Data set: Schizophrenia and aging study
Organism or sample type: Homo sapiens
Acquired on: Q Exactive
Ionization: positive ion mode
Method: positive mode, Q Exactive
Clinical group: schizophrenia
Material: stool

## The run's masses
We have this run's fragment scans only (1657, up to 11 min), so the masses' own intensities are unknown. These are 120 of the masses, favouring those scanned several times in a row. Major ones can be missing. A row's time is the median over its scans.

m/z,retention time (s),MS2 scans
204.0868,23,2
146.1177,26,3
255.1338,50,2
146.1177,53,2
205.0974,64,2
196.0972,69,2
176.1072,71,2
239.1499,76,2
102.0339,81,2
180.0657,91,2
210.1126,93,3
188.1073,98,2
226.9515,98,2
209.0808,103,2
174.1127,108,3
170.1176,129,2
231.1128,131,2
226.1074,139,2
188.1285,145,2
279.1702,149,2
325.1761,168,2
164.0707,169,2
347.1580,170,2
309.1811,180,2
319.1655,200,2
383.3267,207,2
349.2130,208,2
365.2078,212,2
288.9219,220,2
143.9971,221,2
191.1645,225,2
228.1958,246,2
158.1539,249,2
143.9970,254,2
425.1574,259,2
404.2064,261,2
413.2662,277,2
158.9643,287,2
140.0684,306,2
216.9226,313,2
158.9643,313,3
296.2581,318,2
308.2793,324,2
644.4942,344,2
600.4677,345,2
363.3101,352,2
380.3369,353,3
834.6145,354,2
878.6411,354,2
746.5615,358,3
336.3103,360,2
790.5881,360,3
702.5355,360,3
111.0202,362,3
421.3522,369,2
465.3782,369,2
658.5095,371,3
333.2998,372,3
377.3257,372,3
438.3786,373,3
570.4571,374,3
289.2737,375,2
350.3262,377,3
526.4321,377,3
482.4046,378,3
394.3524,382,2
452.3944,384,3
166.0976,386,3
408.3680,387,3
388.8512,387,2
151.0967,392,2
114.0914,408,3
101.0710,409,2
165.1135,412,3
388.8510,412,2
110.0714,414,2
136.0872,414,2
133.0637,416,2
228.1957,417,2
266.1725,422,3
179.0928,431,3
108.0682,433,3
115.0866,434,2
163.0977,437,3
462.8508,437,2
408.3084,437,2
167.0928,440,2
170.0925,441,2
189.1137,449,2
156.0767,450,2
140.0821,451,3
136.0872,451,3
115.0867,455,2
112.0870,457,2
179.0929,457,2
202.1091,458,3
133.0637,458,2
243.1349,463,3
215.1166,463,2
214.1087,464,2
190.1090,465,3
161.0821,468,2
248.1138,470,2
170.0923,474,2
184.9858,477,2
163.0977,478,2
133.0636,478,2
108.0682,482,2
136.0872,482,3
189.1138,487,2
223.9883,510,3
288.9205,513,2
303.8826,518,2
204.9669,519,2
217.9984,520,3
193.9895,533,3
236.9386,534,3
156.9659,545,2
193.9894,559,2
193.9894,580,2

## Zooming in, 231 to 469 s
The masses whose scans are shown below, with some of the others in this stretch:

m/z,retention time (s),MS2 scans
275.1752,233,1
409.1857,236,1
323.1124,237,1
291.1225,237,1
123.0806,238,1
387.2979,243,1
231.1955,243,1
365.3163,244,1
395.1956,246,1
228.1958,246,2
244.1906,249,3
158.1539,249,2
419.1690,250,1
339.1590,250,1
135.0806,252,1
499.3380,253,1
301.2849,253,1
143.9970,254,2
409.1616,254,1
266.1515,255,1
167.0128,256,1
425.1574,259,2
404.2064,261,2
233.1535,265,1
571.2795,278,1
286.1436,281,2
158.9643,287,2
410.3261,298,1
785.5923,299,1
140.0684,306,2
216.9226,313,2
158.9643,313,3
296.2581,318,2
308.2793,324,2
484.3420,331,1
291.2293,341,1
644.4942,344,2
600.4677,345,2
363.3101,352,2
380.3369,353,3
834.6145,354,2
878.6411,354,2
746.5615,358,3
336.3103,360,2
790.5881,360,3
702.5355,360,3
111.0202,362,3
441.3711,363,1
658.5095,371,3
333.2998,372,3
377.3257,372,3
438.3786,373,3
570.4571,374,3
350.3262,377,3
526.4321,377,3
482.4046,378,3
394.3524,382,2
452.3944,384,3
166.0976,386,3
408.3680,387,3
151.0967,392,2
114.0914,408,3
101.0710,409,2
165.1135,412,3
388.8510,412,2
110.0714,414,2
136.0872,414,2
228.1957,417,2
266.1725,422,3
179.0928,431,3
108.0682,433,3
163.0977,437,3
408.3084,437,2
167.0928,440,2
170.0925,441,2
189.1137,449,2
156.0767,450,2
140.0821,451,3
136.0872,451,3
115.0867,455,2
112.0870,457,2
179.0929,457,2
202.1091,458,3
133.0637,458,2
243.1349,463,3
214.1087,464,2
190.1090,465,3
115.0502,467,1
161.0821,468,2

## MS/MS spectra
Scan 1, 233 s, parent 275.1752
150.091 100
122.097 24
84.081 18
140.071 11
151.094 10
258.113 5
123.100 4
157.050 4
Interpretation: The ion is C16H23N2O2+.
Fragment ions:
  84.081 C5H10N+
  122.097 C8H12N+
  140.071 C7H10NO2+
  150.091 C9H12NO+

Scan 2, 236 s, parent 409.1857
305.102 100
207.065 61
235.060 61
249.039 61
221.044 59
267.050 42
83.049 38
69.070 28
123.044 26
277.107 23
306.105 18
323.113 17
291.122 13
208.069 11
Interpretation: C21H29O8+; most likely C21H28O8 as [M+H]+. No structure assigned.
Fragment ions:
  69.070 C5H9+
  83.049 C5H7O+
  123.044 C7H7O2+
  207.065 C11H11O4+
  221.044 C11H9O5+
  235.060 C12H11O5+
  249.039 C12H9O6+
  267.050 C12H11O7+
  277.107 C15H17O5+
  291.122 C16H19O5+
  305.102 C16H17O6+
  323.113 C16H19O7+

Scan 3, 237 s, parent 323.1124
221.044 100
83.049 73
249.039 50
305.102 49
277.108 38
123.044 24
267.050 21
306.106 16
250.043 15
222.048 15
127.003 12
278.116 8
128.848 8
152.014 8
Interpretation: The ion is C16H19O7+.
Fragment ions:
  83.049 C5H7O+
  123.044 C7H7O2+
  127.003 C5H3O4+
  221.044 C11H9O5+
  249.039 C12H9O6+
  267.050 C12H11O7+
  277.108 C15H17O5+
  305.102 C16H17O6+

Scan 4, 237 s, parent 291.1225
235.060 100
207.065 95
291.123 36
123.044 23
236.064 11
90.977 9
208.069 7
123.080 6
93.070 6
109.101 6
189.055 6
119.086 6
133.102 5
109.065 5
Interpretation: C16H19O5+; most likely C16H18O5 as [M+H]+. No structure assigned.
Fragment ions:
  93.070 C7H9+
  109.065 C7H9O+
  109.101 C8H13+
  119.086 C9H11+
  123.044 C7H7O2+
  123.080 C8H11O+
  133.102 C10H13+
  189.055 C11H9O3+
  207.065 C11H11O4+
  235.060 C12H11O5+
  291.123 C16H19O5+ precursor

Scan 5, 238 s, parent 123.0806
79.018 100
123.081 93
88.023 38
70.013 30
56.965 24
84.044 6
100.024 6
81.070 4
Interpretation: C8H11O+; most likely C8H10O as [M+H]+. No structure assigned.
Fragment ions:
  79.018 C5H3O+
  81.070 C6H9+
  123.081 C8H11O+ precursor

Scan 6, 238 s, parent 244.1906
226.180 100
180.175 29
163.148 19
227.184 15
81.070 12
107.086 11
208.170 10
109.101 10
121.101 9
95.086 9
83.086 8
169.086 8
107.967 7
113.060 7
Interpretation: C13H26NO3+; most likely C13H25NO3 as [M+H]+. No structure assigned. Likely class: Fatty Acyls.
Ranked candidates for C13H25NO3 [M+H]+:
  13-amino-13-oxotridecanoic acid, NC(=O)CCCCCCCCCCCC(=O)O (in silico) (21%)
  something else (79%)
Fragment ions:
  81.070 C6H9+
  83.086 C6H11+
  95.086 C7H11+
  107.086 C8H11+
  109.101 C8H13+
  113.060 C6H9O2+
  121.101 C9H13+
  163.148 C12H19+
  180.175 C12H22N+
  208.170 C13H22NO+
  226.180 C13H24NO2+

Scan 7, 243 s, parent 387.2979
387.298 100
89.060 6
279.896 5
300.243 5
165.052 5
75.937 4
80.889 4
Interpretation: Tentative composition C22H40N2NaO2+. This ion alone may not settle the call.

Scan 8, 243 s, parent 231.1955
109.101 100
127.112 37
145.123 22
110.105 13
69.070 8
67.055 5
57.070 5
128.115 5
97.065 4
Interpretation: C13H27O3+; most likely C13H26O3 as [M+H]+. No structure assigned. Likely class: Fatty Acyls.
Fragment ions:
  57.070 C4H9+
  67.055 C5H7+
  69.070 C5H9+
  97.065 C6H9O+
  109.101 C8H13+
  127.112 C8H15O+
  145.123 C8H17O2+

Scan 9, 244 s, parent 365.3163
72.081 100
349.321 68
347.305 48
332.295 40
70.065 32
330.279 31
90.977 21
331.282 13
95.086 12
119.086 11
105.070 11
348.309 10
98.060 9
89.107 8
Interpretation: C22H41N2O2+; most likely C22H40N2O2 as [M+H]+. No structure assigned.
Fragment ions:
  70.065 C4H8N+
  72.081 C4H10N+
  89.107 C4H13N2+
  95.086 C7H11+
  98.060 C5H8NO+
  105.070 C8H9+
  119.086 C9H11+
  330.279 C22H36NO+
  347.305 C22H39N2O+

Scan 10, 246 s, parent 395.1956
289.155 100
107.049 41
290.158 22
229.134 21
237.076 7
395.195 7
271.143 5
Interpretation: C23H27N2O4+; most likely C23H26N2O4 as [M+H]+. No structure assigned.
Fragment ions:
  107.049 C7H7O+
  229.134 C14H17N2O+
  271.143 C16H19N2O2+
  289.155 C16H21N2O3+
  395.195 C23H27N2O4+ precursor

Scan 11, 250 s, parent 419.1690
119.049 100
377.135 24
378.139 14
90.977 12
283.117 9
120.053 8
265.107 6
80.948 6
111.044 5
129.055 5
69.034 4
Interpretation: C22H27O8+; most likely C22H26O8 as [M+H]+. No structure assigned.
Fragment ions:
  69.034 C4H5O+
  111.044 C6H7O2+
  119.049 C8H7O+
  129.055 C6H9O3+
  265.107 C14H17O5+
  283.117 C14H19O6+

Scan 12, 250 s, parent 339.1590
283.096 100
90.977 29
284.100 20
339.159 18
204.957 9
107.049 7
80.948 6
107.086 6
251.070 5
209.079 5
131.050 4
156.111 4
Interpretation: Tentative composition C21H23O4+.
Fragment ions:
  107.049 C7H7O+
  107.086 C8H11+
  131.050 C9H7O+
  251.070 C16H11O3+
  283.096 C17H15O4+
  339.159 C21H23O4+ precursor

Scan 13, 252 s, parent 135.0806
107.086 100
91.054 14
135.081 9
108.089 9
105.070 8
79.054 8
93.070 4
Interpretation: C9H11O+; most likely C9H10O as [M+H]+. No structure assigned. Likely class: Benzene and substituted derivatives.
Ranked candidates for C9H10O [M+H]+:
  3,4-Dimethylbenzaldehyde, Cc1ccc(C=O)cc1C (15%)
  2,4-Dimethylbenzaldehyde, Cc1ccc(C=O)c(C)c1 (7%)
  3,5-Dimethylbenzaldehyde, Cc1cc(C)cc(C=O)c1 (4%)
  something else (74%)
Fragment ions:
  79.054 C6H7+
  91.054 C7H7+
  93.070 C7H9+
  105.070 C8H9+
  107.086 C8H11+
  135.081 C9H11O+ precursor

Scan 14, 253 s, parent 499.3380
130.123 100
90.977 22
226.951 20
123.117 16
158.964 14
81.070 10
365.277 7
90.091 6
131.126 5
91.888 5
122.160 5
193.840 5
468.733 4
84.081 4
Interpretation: By mass alone: 130.123 C7H16NO+, 123.117 C9H15+, 90.091 C4H12NO+, 81.070 C6H9+. Formula candidates: C26H47N2O7+ 0.10.

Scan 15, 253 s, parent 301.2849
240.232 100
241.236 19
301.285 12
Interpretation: Likely lauramidopropyl dimethylamine oxide, CCCCCCCCCCCC(=O)NCCC[N+](C)(C)[O-] or a close isomer (C17H36N2O2, [M+H]+). Likely class: Fatty Acyls.
Fragment ions:
  240.232 C15H30NO+
  301.285 C17H37N2O2+ precursor

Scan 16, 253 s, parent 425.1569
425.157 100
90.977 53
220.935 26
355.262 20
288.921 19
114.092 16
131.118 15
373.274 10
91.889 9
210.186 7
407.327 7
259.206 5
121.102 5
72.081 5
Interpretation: Tentative composition C22H26NaO7+. This scan alone may not settle the call. Some main peaks are unassigned, so the spectrum may be mixed.

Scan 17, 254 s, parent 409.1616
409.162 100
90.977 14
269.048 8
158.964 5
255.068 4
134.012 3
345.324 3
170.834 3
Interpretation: The ion is C22H26NaO6+. This scan alone may not settle the call.

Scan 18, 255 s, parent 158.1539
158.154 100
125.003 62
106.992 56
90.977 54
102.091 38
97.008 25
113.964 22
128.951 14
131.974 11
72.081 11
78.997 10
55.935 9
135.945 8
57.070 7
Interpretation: The ion is C9H20NO+. Some main peaks are unassigned, so the spectrum may be mixed.

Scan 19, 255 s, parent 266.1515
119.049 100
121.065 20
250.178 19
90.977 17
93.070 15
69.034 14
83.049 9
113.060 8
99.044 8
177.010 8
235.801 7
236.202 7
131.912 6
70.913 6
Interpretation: The ion is C13H25KNO2+. This ion alone may not settle the call.

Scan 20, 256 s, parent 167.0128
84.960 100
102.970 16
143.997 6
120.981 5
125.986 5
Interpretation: Likely inorganic or metal-containing ion.

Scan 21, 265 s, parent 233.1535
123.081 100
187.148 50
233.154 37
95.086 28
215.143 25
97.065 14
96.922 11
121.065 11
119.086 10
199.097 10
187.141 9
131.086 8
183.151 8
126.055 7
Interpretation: The ion is C15H21O2+.
Fragment ions:
  95.086 C7H11+
  97.065 C6H9O+
  119.086 C9H11+
  121.065 C8H9O+
  123.081 C8H11O+
  131.086 C10H11+
  187.148 C14H19+
  215.143 C15H19O+
  233.154 C15H21O2+ precursor

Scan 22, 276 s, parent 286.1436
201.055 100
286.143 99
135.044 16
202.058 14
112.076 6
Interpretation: Neutral formula C17H19NO3 ([M+H]+); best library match Piperine, SMILES O=C(C=CC=Cc1ccc2c(c1)OCO2)N1CCCCC1.
Fragment ions:
  112.076 C6H10NO+ from *C(=O)N1CCCCC1
  135.044 C8H7O2+
  201.055 C12H9O3+ from *C(=O)C=CC=Cc1ccc2c(c1)OCO2
  286.143 C17H20NO3+ precursor

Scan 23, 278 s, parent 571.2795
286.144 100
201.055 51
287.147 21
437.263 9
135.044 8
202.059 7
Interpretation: Appears at about the same time as scan 22, and the two masses fit one molecule, C17H19NO3, as [M+H]+ there and [2M+H]+ here. That would make the ion C34H39N2O6+.
Fragment ions:
  135.044 C8H7O2+
  201.055 C12H9O3+
  286.144 C17H20NO3+

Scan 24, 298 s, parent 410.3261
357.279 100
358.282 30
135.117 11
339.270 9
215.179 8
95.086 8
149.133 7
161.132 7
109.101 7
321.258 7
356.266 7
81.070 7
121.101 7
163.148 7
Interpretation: C24H40O4, seen as [M+NH4]+. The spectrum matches Deoxycholic acid, CC(CCC(=O)O)C1CCC2C3CCC4CC(O)CCC4(C)C3CC(O)C12C (MSI level 2). The isomer ChenoDeoxyCholic acid (CC(CCC(=O)O)C1CCC2C3C(O)CC4CC(O)CCC4(C)C3CCC12C) fits about as well. Belongs to Lipids and lipid-like molecules / Steroids and steroid derivatives.
Fragment ions:
  81.070 C6H9+
  95.086 C7H11+
  109.101 C8H13+
  121.101 C9H13+
  135.117 C10H15+
  149.133 C11H17+
  161.132 C12H17+
  163.148 C12H19+
  215.179 C16H23+
  321.258 C24H33+
  339.270 C24H35O+
  357.279 C24H37O2+

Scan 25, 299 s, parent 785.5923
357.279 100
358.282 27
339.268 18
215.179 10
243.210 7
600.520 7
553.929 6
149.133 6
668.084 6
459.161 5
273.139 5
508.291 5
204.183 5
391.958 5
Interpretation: Appears at about the same time as scan 24, and the two masses fit one molecule, C24H40O4, as [M+NH4]+ there and [2M+H]+ here. So this ion is probably C48H81O8+.
Fragment ions:
  149.133 C11H17+
  215.179 C16H23+
  243.210 C18H27+
  339.268 C24H35O+
  357.279 C24H37O2+

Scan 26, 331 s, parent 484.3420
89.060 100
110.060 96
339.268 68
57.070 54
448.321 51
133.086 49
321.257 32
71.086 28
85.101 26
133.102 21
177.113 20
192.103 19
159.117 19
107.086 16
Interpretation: Neutral losses: 2 H2O to 448.321. By mass alone: 159.117 C12H15+, 133.102 C10H13+, 133.086 C6H13O3+, 110.060 C6H8NO+, 107.086 C8H11+, 89.060 C4H9O2+, 85.101 C6H13+, 71.086 C5H11+, 57.070 C4H9+. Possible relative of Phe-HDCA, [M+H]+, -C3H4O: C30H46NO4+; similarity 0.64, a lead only.

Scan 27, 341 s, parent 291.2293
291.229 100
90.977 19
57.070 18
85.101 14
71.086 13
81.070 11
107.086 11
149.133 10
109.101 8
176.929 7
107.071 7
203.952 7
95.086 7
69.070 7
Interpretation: C17H32NaO2+; most likely C17H32O2 as [M+Na]+. No structure assigned. This ion alone may not settle the call.
Fragment ions:
  57.070 C4H9+
  69.070 C5H9+
  71.086 C5H11+
  81.070 C6H9+
  85.101 C6H13+
  95.086 C7H11+
  107.086 C8H11+
  109.101 C8H13+
  149.133 C11H17+
  291.229 C17H32NaO2+ precursor

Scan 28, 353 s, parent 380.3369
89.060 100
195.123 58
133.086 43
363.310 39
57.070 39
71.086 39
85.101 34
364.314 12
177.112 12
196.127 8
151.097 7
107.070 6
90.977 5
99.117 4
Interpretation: Likely 3,6,9,12-Tetraoxatetracosan-1-ol, CCCCCCCCCCCCOCCOCCOCCOCCO or a close isomer (C20H42O5, [M+NH4]+). Likely class: Organooxygen compounds.
Fragment ions:
  57.070 C4H9+
  71.086 C5H11+
  85.101 C6H13+
  99.117 C7H15+
  107.070 C4H11O3+
  151.097 C6H15O4+
  195.123 C8H19O5+
  363.310 C20H43O5+

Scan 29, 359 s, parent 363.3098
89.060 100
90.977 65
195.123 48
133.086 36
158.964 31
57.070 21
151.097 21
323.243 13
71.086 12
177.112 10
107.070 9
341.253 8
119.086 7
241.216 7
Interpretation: Appears at about the same time as scan 28, and the two masses fit one molecule, C20H42O5, as [M+NH4]+ there and [M+H]+ here. The ion is then C20H43O5+.
Fragment ions:
  57.070 C4H9+
  71.086 C5H11+
  107.070 C4H11O3+
  119.086 C9H11+
  151.097 C6H15O4+
  195.123 C8H19O5+

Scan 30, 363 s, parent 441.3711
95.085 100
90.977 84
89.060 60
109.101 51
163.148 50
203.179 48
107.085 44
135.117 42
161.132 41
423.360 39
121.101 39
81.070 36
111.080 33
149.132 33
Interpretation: The ion is C30H49O2+. Likely class: Prenol lipids.
Fragment ions:
  81.070 C6H9+
  95.085 C7H11+
  107.085 C8H11+
  109.101 C8H13+
  111.080 C7H11O+
  121.101 C9H13+
  135.117 C10H15+
  149.132 C11H17+
  161.132 C12H17+
  163.148 C12H19+
  203.179 C15H23+

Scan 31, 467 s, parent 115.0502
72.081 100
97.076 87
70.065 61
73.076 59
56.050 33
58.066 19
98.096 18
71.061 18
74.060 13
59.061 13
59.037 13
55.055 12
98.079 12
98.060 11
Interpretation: Tentative composition C4H7N2O2+. The call may need more than this one scan. Some main peaks are unassigned, so the spectrum may be mixed.

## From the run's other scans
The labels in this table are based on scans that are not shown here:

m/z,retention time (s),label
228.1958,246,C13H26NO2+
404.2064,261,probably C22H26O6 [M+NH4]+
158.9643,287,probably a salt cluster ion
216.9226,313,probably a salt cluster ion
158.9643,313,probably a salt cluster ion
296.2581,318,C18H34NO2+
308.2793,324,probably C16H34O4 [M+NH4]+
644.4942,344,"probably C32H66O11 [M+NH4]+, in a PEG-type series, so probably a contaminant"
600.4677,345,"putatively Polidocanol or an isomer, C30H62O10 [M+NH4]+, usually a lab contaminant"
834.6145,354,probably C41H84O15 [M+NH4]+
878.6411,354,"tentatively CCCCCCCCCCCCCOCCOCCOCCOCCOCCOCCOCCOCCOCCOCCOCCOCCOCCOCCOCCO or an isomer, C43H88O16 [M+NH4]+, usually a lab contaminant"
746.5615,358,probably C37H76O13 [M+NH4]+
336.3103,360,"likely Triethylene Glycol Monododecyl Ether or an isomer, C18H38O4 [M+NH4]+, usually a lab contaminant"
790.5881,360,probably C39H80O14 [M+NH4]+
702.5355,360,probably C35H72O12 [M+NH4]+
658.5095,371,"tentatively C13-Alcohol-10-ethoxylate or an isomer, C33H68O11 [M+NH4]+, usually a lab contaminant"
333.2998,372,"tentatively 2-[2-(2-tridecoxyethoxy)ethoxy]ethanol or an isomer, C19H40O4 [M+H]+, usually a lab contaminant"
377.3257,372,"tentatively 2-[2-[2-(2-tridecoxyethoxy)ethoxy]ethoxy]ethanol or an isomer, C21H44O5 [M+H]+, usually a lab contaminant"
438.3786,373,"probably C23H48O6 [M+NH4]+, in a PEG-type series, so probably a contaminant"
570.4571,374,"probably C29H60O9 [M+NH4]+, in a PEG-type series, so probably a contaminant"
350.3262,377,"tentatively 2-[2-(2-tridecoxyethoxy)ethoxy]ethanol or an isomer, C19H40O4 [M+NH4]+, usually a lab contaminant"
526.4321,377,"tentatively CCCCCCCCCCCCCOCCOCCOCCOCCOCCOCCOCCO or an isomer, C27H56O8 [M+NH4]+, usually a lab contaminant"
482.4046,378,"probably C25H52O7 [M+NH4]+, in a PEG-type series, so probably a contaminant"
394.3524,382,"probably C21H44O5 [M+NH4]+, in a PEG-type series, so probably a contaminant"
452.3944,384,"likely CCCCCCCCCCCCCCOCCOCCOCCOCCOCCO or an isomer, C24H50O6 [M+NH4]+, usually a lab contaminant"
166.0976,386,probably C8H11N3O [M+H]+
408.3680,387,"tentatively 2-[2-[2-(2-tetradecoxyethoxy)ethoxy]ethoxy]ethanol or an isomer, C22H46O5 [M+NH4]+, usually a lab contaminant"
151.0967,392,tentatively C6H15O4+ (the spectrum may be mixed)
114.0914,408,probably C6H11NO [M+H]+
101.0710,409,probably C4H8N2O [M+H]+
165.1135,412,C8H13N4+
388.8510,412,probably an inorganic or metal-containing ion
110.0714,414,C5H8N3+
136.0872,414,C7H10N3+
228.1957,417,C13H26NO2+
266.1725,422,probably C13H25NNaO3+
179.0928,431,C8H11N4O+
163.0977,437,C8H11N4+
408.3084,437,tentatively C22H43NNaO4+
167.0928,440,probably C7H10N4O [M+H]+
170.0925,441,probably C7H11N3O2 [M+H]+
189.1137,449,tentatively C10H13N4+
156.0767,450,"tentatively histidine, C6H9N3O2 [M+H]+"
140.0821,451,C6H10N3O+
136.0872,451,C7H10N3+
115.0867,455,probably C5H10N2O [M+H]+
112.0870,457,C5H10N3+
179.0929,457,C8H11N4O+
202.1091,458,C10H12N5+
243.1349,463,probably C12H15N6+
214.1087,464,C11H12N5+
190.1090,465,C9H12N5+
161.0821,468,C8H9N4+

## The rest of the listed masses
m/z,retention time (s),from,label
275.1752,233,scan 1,C16H23N2O2+
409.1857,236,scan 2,probably C21H28O8 [M+H]+
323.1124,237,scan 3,C16H19O7+
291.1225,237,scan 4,probably C16H18O5 [M+H]+
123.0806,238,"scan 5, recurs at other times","probably C8H10O [M+H]+ (perhaps background, or a peak's tail)"
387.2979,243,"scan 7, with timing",probably [M+Na]+ of the molecule that gives 365.3163 (C22H40N2O2)
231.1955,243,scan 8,probably C13H26O3 [M+H]+
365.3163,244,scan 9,probably C22H40N2O2 [M+H]+
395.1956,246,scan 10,probably C23H26N2O4 [M+H]+
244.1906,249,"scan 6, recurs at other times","probably C13H25NO3 [M+H]+ (perhaps background, or a peak's tail)"
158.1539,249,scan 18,probably C9H20NO+ (the spectrum may be mixed)
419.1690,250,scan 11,probably C22H26O8 [M+H]+
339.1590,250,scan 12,tentatively C21H23O4+
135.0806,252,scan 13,probably C9H10O [M+H]+
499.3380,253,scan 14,unknown
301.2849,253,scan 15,"likely lauramidopropyl dimethylamine oxide or an isomer, C17H36N2O2 [M+H]+, usually a lab contaminant"
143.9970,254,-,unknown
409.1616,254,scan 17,probably C22H26NaO6+
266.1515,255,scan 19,probably C13H25KNO2+
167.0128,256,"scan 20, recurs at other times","probably an inorganic or metal-containing ion (perhaps background, or a peak's tail)"
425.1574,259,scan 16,tentatively C22H26NaO7+ (the spectrum may be mixed)
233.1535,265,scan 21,C15H21O2+
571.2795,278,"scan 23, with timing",probably [2M+H]+ of the molecule that gives 286.1436 (putatively Piperine)
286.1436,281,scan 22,"putatively Piperine, C17H19NO3 [M+H]+"
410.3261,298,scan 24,"putatively Deoxycholic acid or an isomer, C24H40O4 [M+NH4]+"
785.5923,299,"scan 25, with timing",probably [2M+H]+ of the molecule that gives 410.3261 (putatively Deoxycholic acid or an isomer)
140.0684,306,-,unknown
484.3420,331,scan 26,unknown
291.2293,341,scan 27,probably C17H32O2 [M+Na]+
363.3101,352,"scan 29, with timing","probably [M+H]+ of the molecule that gives 380.3369 (likely 3,6,9,12-Tetraoxatetracosan-1-ol or an isomer), usually a lab contaminant"
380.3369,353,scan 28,"likely 3,6,9,12-Tetraoxatetracosan-1-ol or an isomer, C20H42O5 [M+NH4]+, usually a lab contaminant"
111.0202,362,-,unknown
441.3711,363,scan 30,C30H49O2+
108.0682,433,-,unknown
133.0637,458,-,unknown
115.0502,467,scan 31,tentatively C4H7N2O2+ (the spectrum may be mixed)

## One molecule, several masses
- At 244 s, 2 masses probably come from one molecule, C22H40N2O2: 365.3163 [M+H]+ and 387.2979 [M+Na]+.
- At 281 s, 2 masses probably come from one molecule, putatively Piperine (C17H19NO3): 286.1436 [M+H]+ and 571.2795 [2M+H]+.
- At 298 s, 2 masses probably come from one molecule, putatively Deoxycholic acid or an isomer (C24H40O4): 410.3261 [M+NH4]+ and 785.5923 [2M+H]+.
- At 353 s, 2 masses probably come from one molecule, likely 3,6,9,12-Tetraoxatetracosan-1-ol or an isomer (C20H42O5), usually a lab contaminant: 380.3369 [M+NH4]+ and 363.3101 [M+H]+.